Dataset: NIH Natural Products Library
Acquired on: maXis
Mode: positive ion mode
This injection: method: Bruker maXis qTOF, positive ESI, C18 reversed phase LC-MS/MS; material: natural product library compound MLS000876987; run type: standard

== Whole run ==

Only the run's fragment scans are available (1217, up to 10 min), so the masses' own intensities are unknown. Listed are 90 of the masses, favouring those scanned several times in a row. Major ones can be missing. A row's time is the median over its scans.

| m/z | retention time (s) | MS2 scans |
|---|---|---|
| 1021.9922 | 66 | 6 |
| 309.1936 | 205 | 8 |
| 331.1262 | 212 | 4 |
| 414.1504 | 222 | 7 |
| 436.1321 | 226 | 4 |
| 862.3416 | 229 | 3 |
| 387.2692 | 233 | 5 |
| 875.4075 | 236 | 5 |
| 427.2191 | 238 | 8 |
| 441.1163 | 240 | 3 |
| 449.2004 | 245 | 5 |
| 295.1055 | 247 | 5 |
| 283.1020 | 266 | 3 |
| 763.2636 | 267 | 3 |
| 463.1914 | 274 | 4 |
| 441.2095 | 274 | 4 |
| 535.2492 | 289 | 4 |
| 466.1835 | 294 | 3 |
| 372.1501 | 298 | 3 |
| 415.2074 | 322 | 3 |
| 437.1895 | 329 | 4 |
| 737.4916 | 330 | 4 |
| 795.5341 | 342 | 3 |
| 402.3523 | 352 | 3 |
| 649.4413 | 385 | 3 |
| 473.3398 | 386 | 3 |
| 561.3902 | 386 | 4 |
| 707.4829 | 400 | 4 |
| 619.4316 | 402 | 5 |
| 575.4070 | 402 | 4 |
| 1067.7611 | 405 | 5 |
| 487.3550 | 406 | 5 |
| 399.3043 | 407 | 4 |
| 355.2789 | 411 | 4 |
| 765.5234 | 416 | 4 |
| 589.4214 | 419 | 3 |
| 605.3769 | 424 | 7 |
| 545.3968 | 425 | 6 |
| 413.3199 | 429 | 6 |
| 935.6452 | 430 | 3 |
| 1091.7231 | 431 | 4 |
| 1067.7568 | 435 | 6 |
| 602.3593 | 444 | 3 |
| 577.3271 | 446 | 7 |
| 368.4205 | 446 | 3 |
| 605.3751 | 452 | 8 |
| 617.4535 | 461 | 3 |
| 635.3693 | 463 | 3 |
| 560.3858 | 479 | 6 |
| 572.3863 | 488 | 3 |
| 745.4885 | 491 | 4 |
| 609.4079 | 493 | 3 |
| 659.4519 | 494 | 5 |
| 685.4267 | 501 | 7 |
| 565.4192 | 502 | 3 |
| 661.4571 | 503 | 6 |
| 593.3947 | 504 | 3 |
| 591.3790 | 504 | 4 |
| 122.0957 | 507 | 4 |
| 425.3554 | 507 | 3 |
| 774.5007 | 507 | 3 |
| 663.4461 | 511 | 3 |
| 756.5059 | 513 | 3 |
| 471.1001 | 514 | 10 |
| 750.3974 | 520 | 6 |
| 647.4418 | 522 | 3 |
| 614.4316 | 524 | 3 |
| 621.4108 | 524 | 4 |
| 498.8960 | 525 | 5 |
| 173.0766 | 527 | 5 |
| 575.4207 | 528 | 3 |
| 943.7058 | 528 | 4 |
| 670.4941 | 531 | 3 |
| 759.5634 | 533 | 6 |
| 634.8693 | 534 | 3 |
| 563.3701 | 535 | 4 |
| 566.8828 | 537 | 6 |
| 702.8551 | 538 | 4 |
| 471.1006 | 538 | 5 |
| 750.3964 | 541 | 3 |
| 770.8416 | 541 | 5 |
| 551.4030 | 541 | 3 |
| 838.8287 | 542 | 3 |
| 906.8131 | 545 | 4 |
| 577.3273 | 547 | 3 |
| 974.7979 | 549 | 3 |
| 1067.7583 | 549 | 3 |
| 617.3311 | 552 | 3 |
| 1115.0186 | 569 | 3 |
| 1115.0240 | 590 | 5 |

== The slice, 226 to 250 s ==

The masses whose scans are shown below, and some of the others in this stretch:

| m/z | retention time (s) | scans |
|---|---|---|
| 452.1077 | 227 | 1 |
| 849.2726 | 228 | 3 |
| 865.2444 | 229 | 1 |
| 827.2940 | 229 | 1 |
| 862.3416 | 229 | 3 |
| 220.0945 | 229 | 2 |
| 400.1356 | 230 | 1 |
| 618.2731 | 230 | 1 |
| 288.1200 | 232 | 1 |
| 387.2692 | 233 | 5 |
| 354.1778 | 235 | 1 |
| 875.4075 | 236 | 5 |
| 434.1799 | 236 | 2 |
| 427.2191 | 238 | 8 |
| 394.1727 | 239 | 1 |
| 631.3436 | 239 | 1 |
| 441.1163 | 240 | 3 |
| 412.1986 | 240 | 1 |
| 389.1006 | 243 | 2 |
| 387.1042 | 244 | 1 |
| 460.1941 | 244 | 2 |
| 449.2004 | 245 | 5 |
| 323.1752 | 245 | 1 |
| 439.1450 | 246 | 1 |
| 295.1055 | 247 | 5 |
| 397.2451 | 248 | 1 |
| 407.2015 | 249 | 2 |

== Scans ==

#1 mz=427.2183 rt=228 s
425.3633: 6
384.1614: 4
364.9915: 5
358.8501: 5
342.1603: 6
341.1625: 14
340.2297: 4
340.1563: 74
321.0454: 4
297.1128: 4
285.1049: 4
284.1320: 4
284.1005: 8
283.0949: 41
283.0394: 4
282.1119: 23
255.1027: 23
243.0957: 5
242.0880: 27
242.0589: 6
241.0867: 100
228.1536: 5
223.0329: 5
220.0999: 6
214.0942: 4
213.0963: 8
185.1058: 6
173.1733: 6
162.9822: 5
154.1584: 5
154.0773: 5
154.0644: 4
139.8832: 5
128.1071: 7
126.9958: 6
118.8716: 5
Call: Likely formula C24H30N2O5 ([M+H]+, ion C24H31N2O5+). Likely class: Coumarins and derivatives.
Ranked candidates for C24H30N2O5 [M+H]+:
Cc1oc2cc3oc(=O)c(CCC(=O)NCCCN4CCOCC4)c(C)c3cc2c1C: 12%
Cc1coc2c(C)c3oc(=O)c(CCC(=O)NCCCN4CCOCC4)c(C)c3cc12: 8%
other: 80%
Fragment ions:
m/z 128.1071 C7H14NO+
m/z 154.0644 C11H8N+
m/z 154.1584 C10H20N+
m/z 241.0867 C15H13O3+ (loss of C9H18N2O2)
m/z 243.0957 C10H15N2O5+ (loss of C14H16)
m/z 255.1027 C16H15O3+ (loss of C8H16N2O2)
m/z 282.1119 C17H16NO3+ (loss of C7H15NO2)
m/z 283.0949 C17H15O4+ (loss of C7H16N2O)
m/z 284.1320 C17H18NO3+ (loss of C7H13NO2)
m/z 297.1128 C18H17O4+ (loss of C6H14N2O)
m/z 340.1563 C20H22NO4+ (loss of C4H9NO)
m/z 340.2297 C22H30NO2+ (loss of C2HNO3)

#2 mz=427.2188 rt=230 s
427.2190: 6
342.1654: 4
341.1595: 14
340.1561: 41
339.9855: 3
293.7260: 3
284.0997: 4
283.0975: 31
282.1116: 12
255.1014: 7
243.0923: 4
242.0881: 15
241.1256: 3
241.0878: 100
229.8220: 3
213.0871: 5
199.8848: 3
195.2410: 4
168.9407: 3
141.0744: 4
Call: Likely formula C24H30N2O5 ([M+H]+, ion C24H31N2O5+). Likely class: Coumarins and derivatives.
Ranked candidates for C24H30N2O5 [M+H]+:
Cc1oc2cc3oc(=O)c(CCC(=O)NCCCN4CCOCC4)c(C)c3cc2c1C: 12%
Cc1coc2c(C)c3oc(=O)c(CCC(=O)NCCCN4CCOCC4)c(C)c3cc12: 8%
other: 80%
Fragment ions:
m/z 213.0871 C9H13N2O4+
m/z 241.0878 C15H13O3+ (loss of C9H18N2O2)
m/z 255.1014 C16H15O3+ (loss of C8H16N2O2)
m/z 282.1116 C17H16NO3+ (loss of C7H15NO2)
m/z 283.0975 C17H15O4+ (loss of C7H16N2O)
m/z 340.1561 C20H22NO4+ (loss of C4H9NO)
m/z 427.2190 precursor

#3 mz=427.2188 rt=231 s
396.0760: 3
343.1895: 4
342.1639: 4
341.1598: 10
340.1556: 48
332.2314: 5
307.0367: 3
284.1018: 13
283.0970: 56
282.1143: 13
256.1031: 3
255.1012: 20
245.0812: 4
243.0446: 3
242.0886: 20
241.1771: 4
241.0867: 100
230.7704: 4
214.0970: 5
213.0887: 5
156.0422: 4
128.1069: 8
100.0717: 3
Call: Likely formula C24H30N2O5 ([M+H]+, ion C24H31N2O5+). Likely class: Coumarins and derivatives.
Ranked candidates for C24H30N2O5 [M+H]+:
Cc1oc2cc3oc(=O)c(CCC(=O)NCCCN4CCOCC4)c(C)c3cc2c1C: 12%
Cc1coc2c(C)c3oc(=O)c(CCC(=O)NCCCN4CCOCC4)c(C)c3cc12: 8%
other: 80%
Fragment ions:
m/z 128.1069 C7H14NO+
m/z 213.0887 C9H13N2O4+
m/z 241.0867 C15H13O3+ (loss of C9H18N2O2)
m/z 282.1143 C17H16NO3+ (loss of C7H15NO2)
m/z 283.0970 C17H15O4+ (loss of C7H16N2O)
m/z 340.1556 C20H22NO4+ (loss of C4H9NO)
m/z 343.1895 C21H27O4+ (loss of C3H4N2O)

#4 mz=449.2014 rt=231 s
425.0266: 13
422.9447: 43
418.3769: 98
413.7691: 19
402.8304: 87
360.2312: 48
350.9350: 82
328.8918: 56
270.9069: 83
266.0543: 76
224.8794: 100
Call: The ion is C24H30N2NaO5+. This ion alone may not settle the call. Some main peaks are unassigned, so the spectrum may be mixed.

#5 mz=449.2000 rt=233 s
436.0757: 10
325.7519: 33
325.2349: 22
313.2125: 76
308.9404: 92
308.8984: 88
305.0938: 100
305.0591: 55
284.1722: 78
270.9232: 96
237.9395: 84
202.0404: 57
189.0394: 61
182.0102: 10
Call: The ion is C24H30N2NaO5+. This ion alone may not settle the call.

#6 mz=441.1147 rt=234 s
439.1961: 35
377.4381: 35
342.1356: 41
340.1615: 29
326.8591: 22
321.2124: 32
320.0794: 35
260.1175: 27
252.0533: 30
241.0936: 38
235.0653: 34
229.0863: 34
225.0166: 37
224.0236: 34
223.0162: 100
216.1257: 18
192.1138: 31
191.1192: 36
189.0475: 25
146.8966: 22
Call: [M+H]+ of C23H21ClN2O5, probably Cc1cc(=O)oc2cc(OCC(=O)N3CC4CC(C3)c3cccc(=O)n3C4)c(Cl)cc12. This scan alone may not settle the call.
Ranked candidates for C23H21ClN2O5 [M+H]+:
Cc1cc(=O)oc2cc(OCC(=O)N3CC4CC(C3)c3cccc(=O)n3C4)c(Cl)cc12: 73%
other: 27%
Fragment ions:
m/z 235.0653 C12H12ClN2O+
m/z 342.1356 C19H20NO5+ (loss of C4H2ClN)

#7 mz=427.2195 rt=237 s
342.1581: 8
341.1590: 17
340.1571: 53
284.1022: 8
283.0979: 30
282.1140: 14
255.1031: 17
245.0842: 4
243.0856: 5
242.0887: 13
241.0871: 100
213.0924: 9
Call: Likely formula C24H30N2O5 ([M+H]+, ion C24H31N2O5+). Likely class: Coumarins and derivatives.
Ranked candidates for C24H30N2O5 [M+H]+:
Cc1oc2cc3oc(=O)c(CCC(=O)NCCCN4CCOCC4)c(C)c3cc2c1C: 12%
Cc1coc2c(C)c3oc(=O)c(CCC(=O)NCCCN4CCOCC4)c(C)c3cc12: 8%
other: 80%
Fragment ions:
m/z 213.0924 C14H13O2+
m/z 241.0871 C15H13O3+ (loss of C9H18N2O2)
m/z 255.1031 C16H15O3+ (loss of C8H16N2O2)
m/z 282.1140 C17H16NO3+ (loss of C7H15NO2)
m/z 283.0979 C17H15O4+ (loss of C7H16N2O)
m/z 340.1571 C20H22NO4+ (loss of C4H9NO)

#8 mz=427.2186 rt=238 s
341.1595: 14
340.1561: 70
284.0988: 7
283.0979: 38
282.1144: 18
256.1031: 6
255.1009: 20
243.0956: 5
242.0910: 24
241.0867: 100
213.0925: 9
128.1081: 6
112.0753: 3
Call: Likely formula C24H30N2O5 ([M+H]+, ion C24H31N2O5+). Likely class: Coumarins and derivatives.
Ranked candidates for C24H30N2O5 [M+H]+:
Cc1oc2cc3oc(=O)c(CCC(=O)NCCCN4CCOCC4)c(C)c3cc2c1C: 12%
Cc1coc2c(C)c3oc(=O)c(CCC(=O)NCCCN4CCOCC4)c(C)c3cc12: 8%
other: 80%
Fragment ions:
m/z 128.1081 C7H14NO+
m/z 213.0925 C14H13O2+
m/z 241.0867 C15H13O3+ (loss of C9H18N2O2)
m/z 282.1144 C17H16NO3+ (loss of C7H15NO2)
m/z 283.0979 C17H15O4+ (loss of C7H16N2O)
m/z 340.1561 C20H22NO4+ (loss of C4H9NO)

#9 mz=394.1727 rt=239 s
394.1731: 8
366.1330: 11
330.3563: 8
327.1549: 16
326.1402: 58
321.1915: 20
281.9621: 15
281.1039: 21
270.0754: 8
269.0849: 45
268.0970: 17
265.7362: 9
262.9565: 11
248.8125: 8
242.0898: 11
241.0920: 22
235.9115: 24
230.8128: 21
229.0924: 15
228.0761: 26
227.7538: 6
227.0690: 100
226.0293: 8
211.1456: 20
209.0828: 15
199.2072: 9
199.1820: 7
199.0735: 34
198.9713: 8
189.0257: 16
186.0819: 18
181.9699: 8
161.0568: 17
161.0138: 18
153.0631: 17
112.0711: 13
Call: [M+H]+ of C22H23N3O4; best candidate, uncertain: Cc1coc2cc3oc(=O)c(CCC(=O)NCCCn4ccnc4)c(C)c3cc12. Likely class: Coumarins and derivatives.
Ranked candidates for C22H23N3O4 [M+H]+:
Cc1coc2cc3oc(=O)c(CCC(=O)NCCCn4ccnc4)c(C)c3cc12: 51%
Cc1coc2c(C)c3oc(=O)c(CC(=O)NCCCn4ccnc4)c(C)c3cc12: 3%
Cc1oc2cc3oc(=O)c(CC(=O)NCCCn4ccnc4)c(C)c3cc2c1C: 3%
other: 43%
Fragment ions:
m/z 161.0568 C5H9N2O4+
m/z 209.0828 C11H13O4+ (loss of C11H11N3)
m/z 227.0690 C14H11O3+ (loss of C8H13N3O)
m/z 228.0761 C12H10N3O2+ (loss of C10H14O2)
m/z 268.0970 C16H14NO3+ (loss of C6H10N2O)
m/z 270.0754 C15H12NO4+ (loss of C7H12N2)
m/z 326.1402 C19H20NO4+ (loss of C3H4N2)
m/z 394.1731 precursor

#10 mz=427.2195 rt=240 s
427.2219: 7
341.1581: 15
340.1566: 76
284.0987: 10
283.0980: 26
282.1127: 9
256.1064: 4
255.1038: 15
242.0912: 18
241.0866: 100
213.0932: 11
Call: Likely formula C24H30N2O5 ([M+H]+, ion C24H31N2O5+). Likely class: Coumarins and derivatives.
Ranked candidates for C24H30N2O5 [M+H]+:
Cc1oc2cc3oc(=O)c(CCC(=O)NCCCN4CCOCC4)c(C)c3cc2c1C: 12%
Cc1coc2c(C)c3oc(=O)c(CCC(=O)NCCCN4CCOCC4)c(C)c3cc12: 8%
other: 80%
Fragment ions:
m/z 213.0932 C14H13O2+
m/z 241.0866 C15H13O3+ (loss of C9H18N2O2)
m/z 255.1038 C16H15O3+ (loss of C8H16N2O2)
m/z 282.1127 C17H16NO3+ (loss of C7H15NO2)
m/z 283.0980 C17H15O4+ (loss of C7H16N2O)
m/z 340.1566 C20H22NO4+ (loss of C4H9NO)
m/z 427.2219 precursor

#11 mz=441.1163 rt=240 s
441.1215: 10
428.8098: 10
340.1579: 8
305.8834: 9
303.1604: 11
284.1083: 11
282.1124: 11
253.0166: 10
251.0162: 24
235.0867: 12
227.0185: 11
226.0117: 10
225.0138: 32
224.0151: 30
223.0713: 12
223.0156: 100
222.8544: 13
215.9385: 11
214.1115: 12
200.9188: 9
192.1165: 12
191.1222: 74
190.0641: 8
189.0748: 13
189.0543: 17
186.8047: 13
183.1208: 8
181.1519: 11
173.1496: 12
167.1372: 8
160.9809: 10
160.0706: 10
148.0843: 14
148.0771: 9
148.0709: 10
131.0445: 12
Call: [M+H]+ of C23H21ClN2O5, probably Cc1c(CC(=O)N2CC3CC(C2)c2cccc(=O)n2C3)c(=O)oc2cc(O)c(Cl)cc12.
Ranked candidates for C23H21ClN2O5 [M+H]+:
Cc1c(CC(=O)N2CC3CC(C2)c2cccc(=O)n2C3)c(=O)oc2cc(O)c(Cl)cc12: 82%
other: 18%
Fragment ions:
m/z 131.0445 C4H7N2O3+
m/z 148.0771 C9H10NO+
m/z 189.0543 C11H9O3+
m/z 189.0748 C8H13O5+
m/z 282.1124 C17H16NO3+ (loss of C6H6ClNO2)
m/z 441.1215 precursor

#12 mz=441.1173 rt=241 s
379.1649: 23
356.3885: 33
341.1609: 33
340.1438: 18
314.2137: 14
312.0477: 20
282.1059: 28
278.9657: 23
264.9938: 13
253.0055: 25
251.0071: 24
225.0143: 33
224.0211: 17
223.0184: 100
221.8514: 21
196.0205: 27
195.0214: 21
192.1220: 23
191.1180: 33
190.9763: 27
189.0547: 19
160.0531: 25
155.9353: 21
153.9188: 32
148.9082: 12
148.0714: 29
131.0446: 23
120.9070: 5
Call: [M+H]+ of C23H21ClN2O5, probably Cc1c(CC(=O)N2CC3CC(C2)c2cccc(=O)n2C3)c(=O)oc2cc(O)c(Cl)cc12. Likely class: Lupin alkaloids.
Ranked candidates for C23H21ClN2O5 [M+H]+:
Cc1c(CC(=O)N2CC3CC(C2)c2cccc(=O)n2C3)c(=O)oc2cc(O)c(Cl)cc12: 82%
other: 18%
Fragment ions:
m/z 131.0446 C4H7N2O3+
m/z 160.0531 C7H11ClNO+
m/z 189.0547 C11H9O3+
m/z 190.9763 C6H4ClO5+
m/z 282.1059 C18H17ClN+ (loss of C5H5NO5)

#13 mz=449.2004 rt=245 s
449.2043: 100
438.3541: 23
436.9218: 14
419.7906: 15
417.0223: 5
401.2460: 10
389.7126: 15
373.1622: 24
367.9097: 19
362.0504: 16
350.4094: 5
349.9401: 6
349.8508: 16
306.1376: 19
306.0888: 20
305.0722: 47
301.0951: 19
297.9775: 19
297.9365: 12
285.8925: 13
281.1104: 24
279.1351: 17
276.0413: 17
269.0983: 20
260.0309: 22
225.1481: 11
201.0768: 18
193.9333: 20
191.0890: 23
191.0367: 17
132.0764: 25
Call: Best ion formula, uncertain: C24H30N2NaO5+. This ion alone may not settle the call.

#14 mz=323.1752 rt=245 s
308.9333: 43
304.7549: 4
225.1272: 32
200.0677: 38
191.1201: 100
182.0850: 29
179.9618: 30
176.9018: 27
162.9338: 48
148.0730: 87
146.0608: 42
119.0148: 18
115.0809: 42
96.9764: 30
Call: Likely formula C20H22N2O2 ([M+H]+, ion C20H23N2O2+). Some main peaks are unassigned, so the spectrum may be mixed.

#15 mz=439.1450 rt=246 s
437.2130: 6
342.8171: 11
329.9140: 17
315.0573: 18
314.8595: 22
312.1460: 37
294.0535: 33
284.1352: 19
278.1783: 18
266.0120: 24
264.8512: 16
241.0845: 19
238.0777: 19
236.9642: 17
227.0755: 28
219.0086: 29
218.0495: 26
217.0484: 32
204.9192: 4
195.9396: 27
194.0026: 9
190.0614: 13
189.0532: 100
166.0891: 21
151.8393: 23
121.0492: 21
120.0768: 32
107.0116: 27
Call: Likely formula C23H22N2O7 ([M+H]+, ion C23H23N2O7+). This scan alone may not settle the call.
Fragment ions:
m/z 121.0492 C4H9O4+

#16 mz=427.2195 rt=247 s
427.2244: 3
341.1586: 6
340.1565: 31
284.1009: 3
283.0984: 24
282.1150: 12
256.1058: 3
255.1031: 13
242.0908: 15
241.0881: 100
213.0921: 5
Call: Likely formula C24H30N2O5 ([M+H]+, ion C24H31N2O5+). Likely class: Coumarins and derivatives.
Ranked candidates for C24H30N2O5 [M+H]+:
Cc1oc2cc3oc(=O)c(CCC(=O)NCCCN4CCOCC4)c(C)c3cc2c1C: 12%
Cc1coc2c(C)c3oc(=O)c(CCC(=O)NCCCN4CCOCC4)c(C)c3cc12: 8%
other: 80%
Fragment ions:
m/z 213.0921 C14H13O2+
m/z 241.0881 C15H13O3+ (loss of C9H18N2O2)
m/z 255.1031 C16H15O3+ (loss of C8H16N2O2)
m/z 282.1150 C17H16NO3+ (loss of C7H15NO2)
m/z 283.0984 C17H15O4+ (loss of C7H16N2O)
m/z 340.1565 C20H22NO4+ (loss of C4H9NO)
m/z 427.2244 precursor

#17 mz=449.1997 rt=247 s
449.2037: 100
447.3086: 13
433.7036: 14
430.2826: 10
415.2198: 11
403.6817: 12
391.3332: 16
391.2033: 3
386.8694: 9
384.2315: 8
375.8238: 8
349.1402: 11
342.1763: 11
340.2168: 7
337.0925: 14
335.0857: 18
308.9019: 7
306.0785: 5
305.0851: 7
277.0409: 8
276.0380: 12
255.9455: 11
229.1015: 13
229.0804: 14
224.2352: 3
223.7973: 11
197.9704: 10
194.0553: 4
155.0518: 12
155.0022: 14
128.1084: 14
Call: The ion is C24H30N2NaO5+. This ion alone may not settle the call.

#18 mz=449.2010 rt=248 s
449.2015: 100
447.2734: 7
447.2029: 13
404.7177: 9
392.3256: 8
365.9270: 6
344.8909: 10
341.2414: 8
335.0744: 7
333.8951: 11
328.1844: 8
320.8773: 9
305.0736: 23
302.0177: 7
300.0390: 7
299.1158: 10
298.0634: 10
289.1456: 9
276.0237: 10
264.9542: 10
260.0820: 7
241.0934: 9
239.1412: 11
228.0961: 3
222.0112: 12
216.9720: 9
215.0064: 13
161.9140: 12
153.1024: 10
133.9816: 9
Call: Best ion formula, uncertain: C24H30N2NaO5+. This ion alone may not settle the call.

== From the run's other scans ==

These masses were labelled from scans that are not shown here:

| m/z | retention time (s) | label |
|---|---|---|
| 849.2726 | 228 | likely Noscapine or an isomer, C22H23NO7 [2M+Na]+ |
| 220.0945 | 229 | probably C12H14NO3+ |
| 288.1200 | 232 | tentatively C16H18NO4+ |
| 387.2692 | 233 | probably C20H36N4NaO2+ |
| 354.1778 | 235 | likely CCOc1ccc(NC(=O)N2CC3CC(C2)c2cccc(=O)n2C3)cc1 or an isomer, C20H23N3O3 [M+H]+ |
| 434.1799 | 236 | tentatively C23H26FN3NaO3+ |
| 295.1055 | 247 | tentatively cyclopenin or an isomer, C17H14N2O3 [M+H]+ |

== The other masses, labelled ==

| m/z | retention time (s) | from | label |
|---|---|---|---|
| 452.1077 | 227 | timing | probably [M+K]+ of the molecule that gives 849.2726 (likely Noscapine or an isomer) |
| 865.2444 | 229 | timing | probably [2M+K]+ of the molecule that gives 849.2726 (likely Noscapine or an isomer) |
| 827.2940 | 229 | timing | probably [2M+H]+ of the molecule that gives 849.2726 (likely Noscapine or an isomer) |
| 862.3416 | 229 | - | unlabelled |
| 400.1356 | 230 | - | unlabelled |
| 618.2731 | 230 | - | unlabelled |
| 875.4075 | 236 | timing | probably [2M+Na]+ of the molecule that gives 427.2191 (C24H30N2O5) |
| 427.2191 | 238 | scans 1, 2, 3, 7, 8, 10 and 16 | probably C24H30N2O5 [M+H]+ |
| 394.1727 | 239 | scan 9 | tentatively Cc1coc2cc3oc(=O)c(CCC(=O)NCCCn4ccnc4)c(C)c3cc12, C22H23N3O4 [M+H]+ |
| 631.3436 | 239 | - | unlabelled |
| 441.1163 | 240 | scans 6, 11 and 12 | likely Cc1cc(=O)oc2cc(OCC(=O)N3CC4CC(C3)c3cccc(=O)n3C4)c(Cl)cc12, C23H21ClN2O5 [M+H]+ |
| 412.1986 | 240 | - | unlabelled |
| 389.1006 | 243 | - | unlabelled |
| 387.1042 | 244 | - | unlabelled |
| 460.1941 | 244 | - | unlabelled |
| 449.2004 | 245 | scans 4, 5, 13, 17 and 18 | probably C24H30N2NaO5+ (the spectrum may be mixed) |
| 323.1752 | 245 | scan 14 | probably C20H22N2O2 [M+H]+ (the spectrum may be mixed) |
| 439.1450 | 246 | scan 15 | probably C23H22N2O7 [M+H]+ |
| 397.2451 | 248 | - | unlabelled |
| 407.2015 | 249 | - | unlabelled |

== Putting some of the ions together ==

- At 228 s, 4 masses probably come from one molecule, likely Noscapine or an isomer (C22H23NO7): 849.2726 [2M+Na]+, 452.1077 [M+K]+, 827.2940 [2M+H]+ and 865.2444 [2M+K]+.
- At 238 s, 2 masses probably come from one molecule, C24H30N2O5: 427.2191 [M+H]+ and 875.4075 [2M+Na]+.